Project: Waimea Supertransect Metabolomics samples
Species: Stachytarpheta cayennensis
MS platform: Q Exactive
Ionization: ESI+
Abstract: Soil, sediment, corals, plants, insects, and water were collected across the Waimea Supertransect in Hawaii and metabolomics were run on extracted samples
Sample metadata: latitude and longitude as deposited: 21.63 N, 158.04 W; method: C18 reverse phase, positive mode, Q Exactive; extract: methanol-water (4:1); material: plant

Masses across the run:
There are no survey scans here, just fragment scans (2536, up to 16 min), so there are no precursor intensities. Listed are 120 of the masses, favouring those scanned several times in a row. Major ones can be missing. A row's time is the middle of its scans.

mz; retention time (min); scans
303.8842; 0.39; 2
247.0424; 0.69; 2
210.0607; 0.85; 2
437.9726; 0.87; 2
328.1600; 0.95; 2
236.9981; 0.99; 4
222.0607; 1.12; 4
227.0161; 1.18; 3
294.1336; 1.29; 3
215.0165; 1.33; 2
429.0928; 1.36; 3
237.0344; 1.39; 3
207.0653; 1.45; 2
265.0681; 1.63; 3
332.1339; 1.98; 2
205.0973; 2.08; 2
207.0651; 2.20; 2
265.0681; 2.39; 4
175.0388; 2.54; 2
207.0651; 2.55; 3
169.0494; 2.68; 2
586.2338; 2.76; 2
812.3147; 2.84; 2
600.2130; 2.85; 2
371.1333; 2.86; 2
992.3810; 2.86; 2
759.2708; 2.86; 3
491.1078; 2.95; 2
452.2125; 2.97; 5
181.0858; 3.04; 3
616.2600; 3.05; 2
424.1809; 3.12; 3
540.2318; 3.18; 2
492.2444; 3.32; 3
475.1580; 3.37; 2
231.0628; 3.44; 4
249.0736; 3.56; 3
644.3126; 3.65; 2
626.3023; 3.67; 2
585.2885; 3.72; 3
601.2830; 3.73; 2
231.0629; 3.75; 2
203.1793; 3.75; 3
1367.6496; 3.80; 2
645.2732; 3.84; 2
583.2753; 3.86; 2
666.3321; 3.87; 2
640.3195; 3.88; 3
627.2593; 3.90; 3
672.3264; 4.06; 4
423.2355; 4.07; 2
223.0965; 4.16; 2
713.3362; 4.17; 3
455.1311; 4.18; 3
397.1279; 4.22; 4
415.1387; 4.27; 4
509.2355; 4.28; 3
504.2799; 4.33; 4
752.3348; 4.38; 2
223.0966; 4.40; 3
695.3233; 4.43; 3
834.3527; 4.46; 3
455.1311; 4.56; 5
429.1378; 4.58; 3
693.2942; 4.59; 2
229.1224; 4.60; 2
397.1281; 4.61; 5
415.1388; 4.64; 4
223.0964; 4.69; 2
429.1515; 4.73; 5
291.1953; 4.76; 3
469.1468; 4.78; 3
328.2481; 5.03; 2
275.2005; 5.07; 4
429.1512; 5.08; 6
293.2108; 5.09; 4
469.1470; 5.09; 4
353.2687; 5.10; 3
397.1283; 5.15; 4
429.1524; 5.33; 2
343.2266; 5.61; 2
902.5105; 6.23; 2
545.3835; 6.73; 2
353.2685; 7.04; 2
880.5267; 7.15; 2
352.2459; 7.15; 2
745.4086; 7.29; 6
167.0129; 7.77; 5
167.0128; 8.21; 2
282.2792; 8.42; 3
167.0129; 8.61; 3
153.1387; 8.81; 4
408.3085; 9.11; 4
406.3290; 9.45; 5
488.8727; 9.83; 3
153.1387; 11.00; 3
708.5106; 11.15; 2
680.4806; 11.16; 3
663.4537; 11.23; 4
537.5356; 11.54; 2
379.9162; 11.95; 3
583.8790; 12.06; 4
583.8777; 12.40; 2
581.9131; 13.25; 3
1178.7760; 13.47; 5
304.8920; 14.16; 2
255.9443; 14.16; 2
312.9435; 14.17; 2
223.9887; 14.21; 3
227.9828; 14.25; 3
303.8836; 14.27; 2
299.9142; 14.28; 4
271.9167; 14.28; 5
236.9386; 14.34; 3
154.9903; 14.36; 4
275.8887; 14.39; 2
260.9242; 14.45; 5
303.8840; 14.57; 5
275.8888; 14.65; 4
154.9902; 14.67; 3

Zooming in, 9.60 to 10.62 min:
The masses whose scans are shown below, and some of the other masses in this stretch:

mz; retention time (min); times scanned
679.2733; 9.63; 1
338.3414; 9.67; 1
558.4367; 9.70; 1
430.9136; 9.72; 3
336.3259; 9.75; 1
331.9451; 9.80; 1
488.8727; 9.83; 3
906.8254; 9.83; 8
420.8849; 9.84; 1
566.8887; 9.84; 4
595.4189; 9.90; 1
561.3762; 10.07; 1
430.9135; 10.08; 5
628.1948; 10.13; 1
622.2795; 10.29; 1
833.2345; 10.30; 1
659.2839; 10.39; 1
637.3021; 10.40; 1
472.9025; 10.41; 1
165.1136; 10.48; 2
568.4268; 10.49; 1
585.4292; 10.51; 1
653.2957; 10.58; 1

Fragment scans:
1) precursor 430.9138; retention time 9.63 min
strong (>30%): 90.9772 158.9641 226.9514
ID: Reads as salt cluster ion. (p = 0.84)

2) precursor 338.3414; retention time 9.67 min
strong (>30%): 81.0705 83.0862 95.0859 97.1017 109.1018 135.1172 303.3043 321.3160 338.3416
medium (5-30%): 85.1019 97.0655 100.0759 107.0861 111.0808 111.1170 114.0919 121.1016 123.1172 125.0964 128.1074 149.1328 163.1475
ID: Ion C22H44NO+, likely [M+H]+ of C22H43NO; structure open. (p = 0.96). Class: Fatty Acyls.
Fragment ions:
81.0705 C6H9+
83.0862 C6H11+
85.1019 C6H13+
95.0859 C7H11+
97.0655 C6H9O+
97.1017 C7H13+
100.0759 C5H10NO+
107.0861 C8H11+
109.1018 C8H13+
111.0808 C7H11O+
111.1170 C8H15+
114.0919 C6H12NO+
121.1016 C9H13+
123.1172 C9H15+
125.0964 C8H13O+
128.1074 C7H14NO+
135.1172 C10H15+
149.1328 C11H17+
163.1475 C12H19+
321.3160 C22H41O+ (loss of NH3)
338.3416 C22H44NO+ (precursor)

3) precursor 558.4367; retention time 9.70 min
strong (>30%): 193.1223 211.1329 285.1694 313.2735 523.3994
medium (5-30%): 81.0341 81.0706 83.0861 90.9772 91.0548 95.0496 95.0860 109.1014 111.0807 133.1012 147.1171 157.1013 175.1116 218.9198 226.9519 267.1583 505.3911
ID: Best ion formula, uncertain: C31H60NO7+.
Fragment ions:
81.0341 C5H5O+
81.0706 C6H9+
83.0861 C6H11+
91.0548 C7H7+
95.0496 C6H7O+
95.0860 C7H11+
109.1014 C8H13+
111.0807 C7H11O+
133.1012 C10H13+
147.1171 C11H15+
157.1013 C12H13+
175.1116 C12H15O+
193.1223 C12H17O2+
211.1329 C12H19O3+
285.1694 C15H25O5+
313.2735 C19H37O3+
505.3911 C31H53O5+ (loss of 2 H2O + NH3)
523.3994 C31H55O6+ (loss of H2O + NH3)

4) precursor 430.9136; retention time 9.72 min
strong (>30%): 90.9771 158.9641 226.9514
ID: Reads as salt cluster ion. (p = 0.84)

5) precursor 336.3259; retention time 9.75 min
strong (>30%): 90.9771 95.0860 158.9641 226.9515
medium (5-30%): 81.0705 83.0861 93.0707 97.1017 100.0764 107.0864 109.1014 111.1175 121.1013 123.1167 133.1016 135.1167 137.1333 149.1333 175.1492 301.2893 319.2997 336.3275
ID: Ion formula C22H42NO+; adduct and structure open. Much of the strong signal is not assigned to this ion.

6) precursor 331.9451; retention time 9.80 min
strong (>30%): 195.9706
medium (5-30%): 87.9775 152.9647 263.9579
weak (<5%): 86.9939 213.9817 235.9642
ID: Reads as inorganic or metal-containing ion. (p = 0.80)

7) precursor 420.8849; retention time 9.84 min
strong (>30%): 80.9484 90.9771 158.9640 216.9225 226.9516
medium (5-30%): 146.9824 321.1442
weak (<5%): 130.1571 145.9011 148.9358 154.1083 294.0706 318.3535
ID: Reads as inorganic or metal-containing ion. (p = 0.80)

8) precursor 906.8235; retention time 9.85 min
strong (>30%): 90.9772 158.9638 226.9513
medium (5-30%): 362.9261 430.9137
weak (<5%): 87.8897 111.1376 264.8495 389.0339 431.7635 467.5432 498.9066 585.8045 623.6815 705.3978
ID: Reads as salt cluster ion. A better scan would help confirm this. (p = 0.87)

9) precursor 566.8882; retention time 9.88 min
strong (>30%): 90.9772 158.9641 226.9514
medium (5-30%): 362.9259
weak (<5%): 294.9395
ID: Reads as salt cluster ion. (p = 0.80)

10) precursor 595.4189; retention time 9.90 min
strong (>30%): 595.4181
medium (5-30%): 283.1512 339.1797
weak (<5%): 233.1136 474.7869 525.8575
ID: Ion formula C32H60NaO8+; adduct and structure open. A better scan would help confirm this.

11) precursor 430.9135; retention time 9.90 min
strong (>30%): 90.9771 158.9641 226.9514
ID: Reads as salt cluster ion. (p = 0.84)

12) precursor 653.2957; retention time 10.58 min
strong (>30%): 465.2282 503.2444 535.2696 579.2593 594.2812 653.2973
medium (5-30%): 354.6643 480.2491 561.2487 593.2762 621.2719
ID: Ion C37H41N4O7+, likely [M+H]+ of C37H40N4O7; structure open.

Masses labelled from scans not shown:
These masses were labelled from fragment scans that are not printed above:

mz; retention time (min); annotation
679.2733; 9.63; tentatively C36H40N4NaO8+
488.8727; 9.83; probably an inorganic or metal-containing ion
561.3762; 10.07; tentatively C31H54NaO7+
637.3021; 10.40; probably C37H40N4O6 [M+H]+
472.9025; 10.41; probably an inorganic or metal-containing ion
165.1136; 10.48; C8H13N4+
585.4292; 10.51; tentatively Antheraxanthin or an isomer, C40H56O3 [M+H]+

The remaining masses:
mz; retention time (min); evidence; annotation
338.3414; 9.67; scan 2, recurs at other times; probably C22H43NO [M+H]+ (perhaps background, or a peak's tail)
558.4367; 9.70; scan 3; tentatively C31H60NO7+
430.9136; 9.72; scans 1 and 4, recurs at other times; probably a salt cluster ion (perhaps background, or a peak's tail)
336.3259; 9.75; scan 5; probably C22H42NO+ (the spectrum may be mixed)
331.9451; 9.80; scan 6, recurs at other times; probably an inorganic or metal-containing ion (perhaps background, or a peak's tail)
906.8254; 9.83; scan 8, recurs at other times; probably a salt cluster ion (perhaps background, or a peak's tail)
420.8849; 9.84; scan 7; probably an inorganic or metal-containing ion
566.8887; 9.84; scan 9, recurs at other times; probably a salt cluster ion (perhaps background, or a peak's tail)
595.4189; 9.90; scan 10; probably C32H60NaO8+
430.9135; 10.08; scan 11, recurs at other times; probably a salt cluster ion (perhaps background, or a peak's tail)
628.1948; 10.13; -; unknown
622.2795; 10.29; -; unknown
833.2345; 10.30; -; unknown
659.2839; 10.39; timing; probably [M+Na]+ of the molecule that gives 637.3021 (C37H40N4O6)
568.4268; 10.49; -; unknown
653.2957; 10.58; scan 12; probably C37H40N4O7 [M+H]+

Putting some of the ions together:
- At 10.40 min, 2 masses probably come from one molecule, C37H40N4O6: 637.3021 [M+H]+ and 659.2839 [M+Na]+.